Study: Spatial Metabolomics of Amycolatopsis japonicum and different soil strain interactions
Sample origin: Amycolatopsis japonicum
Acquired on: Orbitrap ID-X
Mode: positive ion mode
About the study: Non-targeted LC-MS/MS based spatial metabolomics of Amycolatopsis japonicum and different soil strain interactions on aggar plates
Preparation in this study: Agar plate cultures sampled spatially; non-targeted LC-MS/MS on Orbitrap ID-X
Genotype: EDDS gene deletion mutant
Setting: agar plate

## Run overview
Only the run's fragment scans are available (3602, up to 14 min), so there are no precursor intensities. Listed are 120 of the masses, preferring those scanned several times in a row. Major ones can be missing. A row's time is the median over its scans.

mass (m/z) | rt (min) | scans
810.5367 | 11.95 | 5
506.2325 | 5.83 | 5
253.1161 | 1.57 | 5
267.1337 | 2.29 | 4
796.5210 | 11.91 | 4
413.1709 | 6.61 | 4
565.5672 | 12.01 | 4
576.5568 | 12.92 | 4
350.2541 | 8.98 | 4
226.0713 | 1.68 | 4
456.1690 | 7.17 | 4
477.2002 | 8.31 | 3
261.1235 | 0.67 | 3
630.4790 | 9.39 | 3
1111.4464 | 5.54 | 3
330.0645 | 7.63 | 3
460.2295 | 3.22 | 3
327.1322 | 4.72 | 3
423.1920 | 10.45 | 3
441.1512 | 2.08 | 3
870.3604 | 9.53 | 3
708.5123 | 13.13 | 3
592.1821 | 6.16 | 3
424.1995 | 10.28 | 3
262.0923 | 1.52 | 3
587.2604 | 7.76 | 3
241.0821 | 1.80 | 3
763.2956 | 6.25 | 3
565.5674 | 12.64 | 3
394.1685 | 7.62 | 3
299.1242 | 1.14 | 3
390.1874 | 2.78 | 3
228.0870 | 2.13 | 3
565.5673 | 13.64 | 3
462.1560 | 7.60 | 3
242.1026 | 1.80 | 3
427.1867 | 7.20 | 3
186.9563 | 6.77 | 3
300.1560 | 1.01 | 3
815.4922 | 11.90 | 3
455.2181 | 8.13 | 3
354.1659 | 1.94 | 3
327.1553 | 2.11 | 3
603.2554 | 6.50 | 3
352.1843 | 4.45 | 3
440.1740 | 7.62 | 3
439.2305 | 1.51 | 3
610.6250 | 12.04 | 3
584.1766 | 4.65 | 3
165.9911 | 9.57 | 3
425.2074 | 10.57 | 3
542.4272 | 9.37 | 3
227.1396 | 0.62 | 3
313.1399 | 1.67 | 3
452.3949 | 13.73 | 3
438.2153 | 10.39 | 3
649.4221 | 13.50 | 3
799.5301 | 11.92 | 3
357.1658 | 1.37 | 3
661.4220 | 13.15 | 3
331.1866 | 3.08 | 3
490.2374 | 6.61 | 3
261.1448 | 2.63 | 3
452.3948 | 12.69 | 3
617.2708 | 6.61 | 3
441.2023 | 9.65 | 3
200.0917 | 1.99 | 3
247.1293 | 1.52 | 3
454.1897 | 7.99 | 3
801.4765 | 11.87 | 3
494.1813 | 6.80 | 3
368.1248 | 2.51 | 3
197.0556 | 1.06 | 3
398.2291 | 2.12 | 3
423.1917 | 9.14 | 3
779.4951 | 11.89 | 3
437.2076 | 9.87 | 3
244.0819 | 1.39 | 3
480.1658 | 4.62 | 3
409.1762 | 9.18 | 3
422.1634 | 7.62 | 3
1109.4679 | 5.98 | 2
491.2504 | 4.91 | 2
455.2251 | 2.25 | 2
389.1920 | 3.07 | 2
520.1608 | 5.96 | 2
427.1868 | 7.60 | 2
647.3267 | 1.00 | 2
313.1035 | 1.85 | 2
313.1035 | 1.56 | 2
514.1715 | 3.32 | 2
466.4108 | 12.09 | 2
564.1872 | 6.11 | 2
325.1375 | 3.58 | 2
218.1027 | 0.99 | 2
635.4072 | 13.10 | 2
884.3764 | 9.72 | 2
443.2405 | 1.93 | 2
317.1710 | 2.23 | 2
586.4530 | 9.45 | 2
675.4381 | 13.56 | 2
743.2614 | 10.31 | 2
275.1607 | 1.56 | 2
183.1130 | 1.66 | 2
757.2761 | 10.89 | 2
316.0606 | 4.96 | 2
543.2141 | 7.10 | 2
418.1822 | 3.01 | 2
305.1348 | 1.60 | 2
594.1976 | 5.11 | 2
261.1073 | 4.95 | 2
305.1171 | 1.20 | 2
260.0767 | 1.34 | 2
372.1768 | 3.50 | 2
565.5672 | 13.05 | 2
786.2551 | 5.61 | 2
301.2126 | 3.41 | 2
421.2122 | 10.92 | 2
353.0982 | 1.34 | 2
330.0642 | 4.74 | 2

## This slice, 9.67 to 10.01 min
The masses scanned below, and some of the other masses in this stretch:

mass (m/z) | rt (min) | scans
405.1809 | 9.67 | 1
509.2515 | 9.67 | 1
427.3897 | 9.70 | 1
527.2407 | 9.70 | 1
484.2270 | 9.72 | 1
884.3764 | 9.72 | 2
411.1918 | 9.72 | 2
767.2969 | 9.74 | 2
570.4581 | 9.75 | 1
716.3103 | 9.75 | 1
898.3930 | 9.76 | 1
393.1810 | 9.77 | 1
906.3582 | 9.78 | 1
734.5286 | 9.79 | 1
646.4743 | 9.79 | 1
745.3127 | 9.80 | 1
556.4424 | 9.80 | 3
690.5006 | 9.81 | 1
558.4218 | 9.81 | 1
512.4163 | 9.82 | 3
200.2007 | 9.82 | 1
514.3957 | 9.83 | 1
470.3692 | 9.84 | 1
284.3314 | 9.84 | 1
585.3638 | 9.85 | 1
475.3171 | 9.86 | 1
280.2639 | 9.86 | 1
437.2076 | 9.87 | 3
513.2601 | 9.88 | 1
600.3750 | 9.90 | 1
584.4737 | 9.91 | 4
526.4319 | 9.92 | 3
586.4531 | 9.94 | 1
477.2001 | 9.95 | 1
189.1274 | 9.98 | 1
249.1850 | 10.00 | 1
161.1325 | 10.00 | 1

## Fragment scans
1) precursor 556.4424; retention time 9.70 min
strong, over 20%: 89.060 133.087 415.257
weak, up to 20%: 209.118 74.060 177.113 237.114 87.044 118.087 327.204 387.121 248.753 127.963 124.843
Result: [M+NH4]+ of C28H58O9; probably Octaethylene glycol monododecyl ether, CCCCCCCCCCCCOCCOCCOCCOCCOCCOCCOCCOCCO or a near isomer. Estimated probability 0.70. Likely class: Organooxygen compounds. This scan alone may not settle the call.
Annotated peaks:
  87.044 C4H7O2+
  89.060 C4H9O2+
  133.087 C6H13O3+
  209.118 C12H17O3+

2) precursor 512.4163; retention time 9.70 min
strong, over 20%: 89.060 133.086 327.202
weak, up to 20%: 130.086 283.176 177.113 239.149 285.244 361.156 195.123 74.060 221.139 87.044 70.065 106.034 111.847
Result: Likely formula C26H54O8 ([M+NH4]+, ion C26H58NO8+). Estimated probability 0.94. Likely class: Organooxygen compounds.
Annotated peaks:
  89.060 C4H9O2+
  133.086 C6H13O3+
  177.113 C8H17O4+
  239.149 C10H23O6+
  327.202 C14H31O8+ (C12H27N lost)

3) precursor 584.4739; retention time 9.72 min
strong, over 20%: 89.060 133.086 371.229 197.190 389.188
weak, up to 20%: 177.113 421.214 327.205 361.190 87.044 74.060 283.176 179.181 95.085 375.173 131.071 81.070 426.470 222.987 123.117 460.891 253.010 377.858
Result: Tentatively CCCCCCCCCCCCCCOCCOCCOCCOCCOCCOCCOCCOCCO or a related isomer (C30H62O9, [M+NH4]+). Estimated probability 0.57. Likely class: Organooxygen compounds.
Annotated peaks:
  87.044 C4H7O2+
  89.060 C4H9O2+
  133.086 C6H13O3+
  177.113 C8H17O4+
  197.190 C13H25O+
  371.229 C16H35O9+

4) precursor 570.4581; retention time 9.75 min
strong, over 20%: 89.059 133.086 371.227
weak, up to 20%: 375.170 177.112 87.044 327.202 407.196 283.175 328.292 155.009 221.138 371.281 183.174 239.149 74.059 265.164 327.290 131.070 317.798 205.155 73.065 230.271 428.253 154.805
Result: Likely formula C29H60O9 ([M+NH4]+, ion C29H64NO9+). Estimated probability 0.95. Likely class: Organooxygen compounds.
Annotated peaks:
  87.044 C4H7O2+
  89.059 C4H9O2+
  133.086 C6H13O3+
  177.112 C8H17O4+
  327.202 C14H31O8+
  371.227 C16H35O9+ (C13H29N lost)
Possible structures for C29H60O9 [M+NH4]+ (probability):
  CCCCCCCCCCCC(C)OCCOCCOCCOCCOCCOCCOCCOCCO, p=26%
  CCCCCCCCCCCCCOCCOCCOCCOCCOCCOCCOCCOCCO, p=14%
  CCCCCCCCCCC(CC)OCCOCCOCCOCCOCCOCCOCCOCCO (in silico), p=4%
  CCCCCCC(CCCCCC)OCCOCCOCCOCCOCCOCCOCCOCCO (in silico), p=3%
  none of these, p=53%

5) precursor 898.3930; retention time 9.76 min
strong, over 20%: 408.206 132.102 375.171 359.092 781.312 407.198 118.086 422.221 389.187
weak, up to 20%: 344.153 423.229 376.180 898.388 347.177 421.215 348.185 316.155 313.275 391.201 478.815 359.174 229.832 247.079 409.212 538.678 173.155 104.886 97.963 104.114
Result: Small ions: 132.102 C6H14NO2+, 118.086 C5H12NO2+. No formula scored well. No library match.

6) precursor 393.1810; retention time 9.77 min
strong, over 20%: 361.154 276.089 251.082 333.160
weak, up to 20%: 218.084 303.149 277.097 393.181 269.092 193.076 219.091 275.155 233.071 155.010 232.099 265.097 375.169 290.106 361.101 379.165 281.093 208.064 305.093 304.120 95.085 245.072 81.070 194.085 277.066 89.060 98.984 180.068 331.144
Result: Likely formula C23H24N2O4 ([M+H]+, ion C23H25N2O4+). Estimated probability 0.81.
Annotated peaks:
  193.076 C13H9N2+
  218.084 C15H10N2+•
  251.082 C15H11N2O2+ (C8H14O2 lost)
  269.092 C15H13N2O3+ (C8H12O lost)
  276.089 C17H12N2O2+•
  277.097 C17H13N2O2+ (C6H12O2 lost)
  303.149 C20H19N2O+ (C3H6O3 lost)
  333.160 C21H21N2O2+ (C2H4O2 lost)
  361.154 C22H21N2O3+ (CH4O lost)
  393.181 C23H25N2O4+ (precursor)

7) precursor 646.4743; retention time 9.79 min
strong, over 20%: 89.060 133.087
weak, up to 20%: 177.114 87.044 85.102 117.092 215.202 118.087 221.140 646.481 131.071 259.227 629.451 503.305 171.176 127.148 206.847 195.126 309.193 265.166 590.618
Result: Likely formula C31H64O12 ([M+NH4]+, ion C31H68NO12+). Estimated probability 0.97. Likely class: Organooxygen compounds.
Annotated peaks:
  85.102 C6H13+
  87.044 C4H7O2+
  89.060 C4H9O2+
  117.092 C6H13O2+
  133.087 C6H13O3+
  646.481 C31H68NO12+ (precursor)
Possible structures for C31H64O12 [M+NH4]+ (probability):
  CCCCCCCCCOCCOCCOCCOCCOCCOCCOCCOCCOCCOCCOCCO, p=45%
  none of these, p=55%

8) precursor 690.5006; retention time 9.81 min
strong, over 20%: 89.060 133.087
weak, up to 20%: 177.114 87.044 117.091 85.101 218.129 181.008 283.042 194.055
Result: Likely formula C33H68O13 ([M+NH4]+, ion C33H72NO13+). Estimated probability 0.94. Likely class: Organooxygen compounds.
Annotated peaks:
  85.101 C6H13+
  87.044 C4H7O2+
  89.060 C4H9O2+
  117.091 C6H13O2+
  133.087 C6H13O3+
Possible structures for C33H68O13 [M+NH4]+ (probability):
  CCCCCCCCCOCCOCCOCCOCCOCCOCCOCCOCCOCCOCCOCCOCCO, p=53%
  none of these, p=47%

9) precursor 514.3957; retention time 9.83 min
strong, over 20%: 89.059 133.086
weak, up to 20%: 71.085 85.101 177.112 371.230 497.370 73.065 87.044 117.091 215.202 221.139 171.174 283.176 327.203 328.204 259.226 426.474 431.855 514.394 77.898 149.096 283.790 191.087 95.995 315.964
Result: Tentatively CCCCCCCCCOCCOCCOCCOCCOCCOCCOCCOCCO (C25H52O9, [M+NH4]+). Estimated probability 0.63. Likely class: Organooxygen compounds.
Annotated peaks:
  71.085 C5H11+
  73.065 C4H9O+
  85.101 C6H13+
  87.044 C4H7O2+
  89.059 C4H9O2+
  117.091 C6H13O2+
  133.086 C6H13O3+
  177.112 C8H17O4+
  497.370 C25H53O9+ (NH3 lost)
  514.394 C25H56NO9+ (precursor)
Possible structures for C25H52O9 [M+NH4]+ (probability):
  CCCCCCCCCOCCOCCOCCOCCOCCOCCOCCOCCO, p=63%
  none of these, p=37%

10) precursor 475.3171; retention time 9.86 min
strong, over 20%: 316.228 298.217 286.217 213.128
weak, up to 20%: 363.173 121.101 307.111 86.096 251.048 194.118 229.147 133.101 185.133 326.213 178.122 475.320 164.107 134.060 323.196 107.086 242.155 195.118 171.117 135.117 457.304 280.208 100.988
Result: Likely formula C27H42N2O5 ([M+H]+, ion C27H43N2O5+). Estimated probability 0.84.
Annotated peaks:
  86.096 C5H12N+
  107.086 C8H11+
  121.101 C9H13+
  133.101 C10H13+
  134.060 C8H8NO+
  135.117 C10H15+
  164.107 C10H14NO+
  171.117 C13H15+
  178.122 C11H16NO+
  185.133 C14H17+
  194.118 C11H16NO2+
  213.128 C15H17O+
  286.217 C19H28NO+ (C8H15NO4 lost)
  298.217 C20H28NO+ (C7H15NO4 lost)
  316.228 C20H30NO2+ (C7H13NO3 lost)
  323.196 C17H27N2O4+ (C10H16O lost)
  457.304 C27H41N2O4+ (H2O lost)
  475.320 C27H43N2O5+ (precursor)

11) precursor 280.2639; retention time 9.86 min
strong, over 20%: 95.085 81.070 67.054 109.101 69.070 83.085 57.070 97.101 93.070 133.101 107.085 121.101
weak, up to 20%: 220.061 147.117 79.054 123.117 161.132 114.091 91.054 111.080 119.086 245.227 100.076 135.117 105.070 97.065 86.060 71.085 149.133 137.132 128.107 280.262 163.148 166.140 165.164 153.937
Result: Composition C18H34NO+; not identified further. Estimated probability 1.00. Likely class: Fatty Acyls.
Annotated peaks:
  57.070 C4H9+
  67.054 C5H7+
  69.070 C5H9+
  71.085 C5H11+
  79.054 C6H7+
  81.070 C6H9+ (C12H25NO lost)
  83.085 C6H11+ (C12H23NO lost)
  86.060 C4H8NO+ (C14H26 lost)
  91.054 C7H7+
  93.070 C7H9+ (C11H25NO lost)
  95.085 C7H11+ (C11H23NO lost)
  97.065 C6H9O+ (C12H25N lost)
  97.101 C7H13+ (C11H21NO lost)
  100.076 C5H10NO+ (C13H24 lost)
  105.070 C8H9+
  107.085 C8H11+ (C10H23NO lost)
  109.101 C8H13+ (C10H21NO lost)
  111.080 C7H11O+ (C11H23N lost)
  114.091 C6H12NO+ (C12H22 lost)
  119.086 C9H11+
  121.101 C9H13+ (C9H21NO lost)
  123.117 C9H15+ (C9H19NO lost)
  128.107 C7H14NO+ (C11H20 lost)
  133.101 C10H13+
  135.117 C10H15+ (C8H19NO lost)
  137.132 C10H17+ (C8H17NO lost)
  147.117 C11H15+
  149.133 C11H17+ (C7H17NO lost)
  163.148 C12H19+ (C6H15NO lost)
  165.164 C12H21+ (C6H13NO lost)
  245.227 C18H29+ (H2O + NH3 lost)
  280.262 C18H34NO+ (precursor)

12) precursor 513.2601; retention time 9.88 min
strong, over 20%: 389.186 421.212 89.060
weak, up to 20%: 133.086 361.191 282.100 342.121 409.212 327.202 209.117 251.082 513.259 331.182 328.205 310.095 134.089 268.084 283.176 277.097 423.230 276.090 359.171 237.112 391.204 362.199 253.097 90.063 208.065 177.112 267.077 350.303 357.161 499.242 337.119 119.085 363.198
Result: Small ions: 133.086 C6H13O3+, 89.060 C4H9O2+. No formula scored well. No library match.

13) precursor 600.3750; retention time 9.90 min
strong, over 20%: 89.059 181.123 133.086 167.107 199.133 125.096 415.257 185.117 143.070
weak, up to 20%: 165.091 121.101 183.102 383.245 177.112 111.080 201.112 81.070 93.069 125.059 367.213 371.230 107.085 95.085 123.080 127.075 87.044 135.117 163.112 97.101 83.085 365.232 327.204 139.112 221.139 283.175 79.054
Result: Composition C31H54NO10+; not identified further. Estimated probability 0.99.
Annotated peaks:
  81.070 C6H9+
  83.085 C6H11+
  87.044 C4H7O2+
  89.059 C4H9O2+
  93.069 C7H9+
  95.085 C7H11+
  97.101 C7H13+
  107.085 C8H11+
  111.080 C7H11O+
  121.101 C9H13+
  123.080 C8H11O+
  125.059 C7H9O2+
  125.096 C8H13O+
  127.075 C7H11O2+
  133.086 C6H13O3+
  135.117 C10H15+
  143.070 C7H11O3+
  163.112 C11H15O+
  165.091 C10H13O2+
  167.107 C10H15O2+
  177.112 C8H17O4+
  181.123 C11H17O2+
  183.102 C10H15O3+
  185.117 C10H17O3+
  199.133 C11H19O3+
  201.112 C10H17O4+
  415.257 C21H37NO7+•

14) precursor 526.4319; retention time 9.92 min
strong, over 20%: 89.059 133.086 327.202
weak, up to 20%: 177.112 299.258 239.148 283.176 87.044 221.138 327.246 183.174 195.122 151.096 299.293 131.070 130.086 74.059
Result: Likely formula C27H56O8 ([M+NH4]+, ion C27H60NO8+). Estimated probability 0.99. Likely class: Organooxygen compounds.
Annotated peaks:
  239.148 C10H23O6+
  283.176 C12H27O7+
  327.202 C14H31O8+ (C13H29N lost)
Possible structures for C27H56O8 [M+NH4]+ (probability):
  CCCCCCCCCCCCCOCCOCCOCCOCCOCCOCCOCCO, p=19%
  CCCCCCCCCCCC(C)OCCOCCOCCOCCOCCOCCOCCO (in silico), p=10%
  none of these, p=71%

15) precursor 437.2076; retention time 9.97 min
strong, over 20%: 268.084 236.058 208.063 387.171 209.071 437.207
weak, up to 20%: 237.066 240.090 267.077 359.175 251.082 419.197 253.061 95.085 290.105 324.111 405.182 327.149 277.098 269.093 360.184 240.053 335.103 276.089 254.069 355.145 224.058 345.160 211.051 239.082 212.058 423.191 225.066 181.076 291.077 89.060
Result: Likely formula C25H28N2O5 ([M+H]+, ion C25H29N2O5+). Estimated probability 0.96. Likely class: Diazanaphthalenes.
Annotated peaks:
  95.085 C7H11+
  208.063 C13H8N2O+•
  209.071 C13H9N2O+
  211.051 C12H7N2O2+
  236.058 C14H8N2O2+•
  237.066 C14H9N2O2+
  240.090 C14H12N2O2+•
  251.082 C15H11N2O2+ (C10H18O3 lost)
  253.061 C14H9N2O3+ (C11H20O2 lost)
  267.077 C15H11N2O3+ (C10H18O2 lost)
  268.084 C15H12N2O3+•
  269.093 C15H13N2O3+ (C10H16O2 lost)
  277.098 C17H13N2O2+ (C8H16O3 lost)
  327.149 C22H19N2O+
  335.103 C19H15N2O4+ (C6H14O lost)
  345.160 C22H21N2O2+ (C3H8O3 lost)
  355.145 C23H19N2O2+
  359.175 C23H23N2O2+ (C2H6O3 lost)
  387.171 C24H23N2O3+
  419.197 C25H27N2O4+ (H2O lost)
  437.207 C25H29N2O5+ (precursor)
Possible structures for C25H28N2O5 [M+H]+ (probability):
  COC(=O)c1cccc2nc3c(C(O)C(CCCC=C(C)C)C(=O)OC)cccc3nc12 (in silico), p=18%
  CC=C(C)CCCC(C(=O)OC)C(O)c1cccc2nc3c(C(=O)OC)cccc3nc12 (in silico), p=3%
  none of these, p=79%

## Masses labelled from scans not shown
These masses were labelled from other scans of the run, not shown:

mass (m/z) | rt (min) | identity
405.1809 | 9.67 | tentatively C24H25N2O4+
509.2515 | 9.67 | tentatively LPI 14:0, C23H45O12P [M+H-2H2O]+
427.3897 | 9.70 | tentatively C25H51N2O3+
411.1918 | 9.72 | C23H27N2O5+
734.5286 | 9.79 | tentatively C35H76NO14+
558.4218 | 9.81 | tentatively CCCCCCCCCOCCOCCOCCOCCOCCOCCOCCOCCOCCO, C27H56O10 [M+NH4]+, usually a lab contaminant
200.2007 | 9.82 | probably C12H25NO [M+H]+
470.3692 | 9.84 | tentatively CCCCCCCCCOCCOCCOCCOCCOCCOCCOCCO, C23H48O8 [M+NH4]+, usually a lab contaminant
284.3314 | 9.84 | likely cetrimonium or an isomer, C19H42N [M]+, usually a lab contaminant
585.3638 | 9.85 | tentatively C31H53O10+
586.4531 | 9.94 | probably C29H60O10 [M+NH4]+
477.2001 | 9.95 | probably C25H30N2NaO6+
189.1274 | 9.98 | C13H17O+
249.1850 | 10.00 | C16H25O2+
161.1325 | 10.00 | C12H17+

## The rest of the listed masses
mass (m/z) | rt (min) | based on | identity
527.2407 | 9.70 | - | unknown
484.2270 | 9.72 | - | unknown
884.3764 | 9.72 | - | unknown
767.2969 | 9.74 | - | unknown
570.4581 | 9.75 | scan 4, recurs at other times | probably C29H60O9 [M+NH4]+ (perhaps background, or a peak's tail)
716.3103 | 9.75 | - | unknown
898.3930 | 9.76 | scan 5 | unknown
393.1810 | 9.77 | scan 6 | probably C23H24N2O4 [M+H]+
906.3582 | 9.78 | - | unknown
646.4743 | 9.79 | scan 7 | probably C31H64O12 [M+NH4]+
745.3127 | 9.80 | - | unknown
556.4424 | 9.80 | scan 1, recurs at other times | likely Octaethylene glycol monododecyl ether or an isomer, C28H58O9 [M+NH4]+, usually a lab contaminant (perhaps background, or a peak's tail)
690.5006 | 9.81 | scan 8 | probably C33H68O13 [M+NH4]+
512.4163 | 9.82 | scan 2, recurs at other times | probably C26H54O8 [M+NH4]+ (perhaps background, or a peak's tail)
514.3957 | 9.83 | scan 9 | tentatively CCCCCCCCCOCCOCCOCCOCCOCCOCCOCCOCCO, C25H52O9 [M+NH4]+, usually a lab contaminant
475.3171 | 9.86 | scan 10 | probably C27H42N2O5 [M+H]+
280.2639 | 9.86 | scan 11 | C18H34NO+
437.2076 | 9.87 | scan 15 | probably C25H28N2O5 [M+H]+
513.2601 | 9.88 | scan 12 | unknown
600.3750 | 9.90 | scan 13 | C31H54NO10+
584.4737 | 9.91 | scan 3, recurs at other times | tentatively CCCCCCCCCCCCCCOCCOCCOCCOCCOCCOCCOCCOCCO or an isomer, C30H62O9 [M+NH4]+, usually a lab contaminant (perhaps background, or a peak's tail)
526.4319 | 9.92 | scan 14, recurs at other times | probably C27H56O8 [M+NH4]+ (perhaps background, or a peak's tail)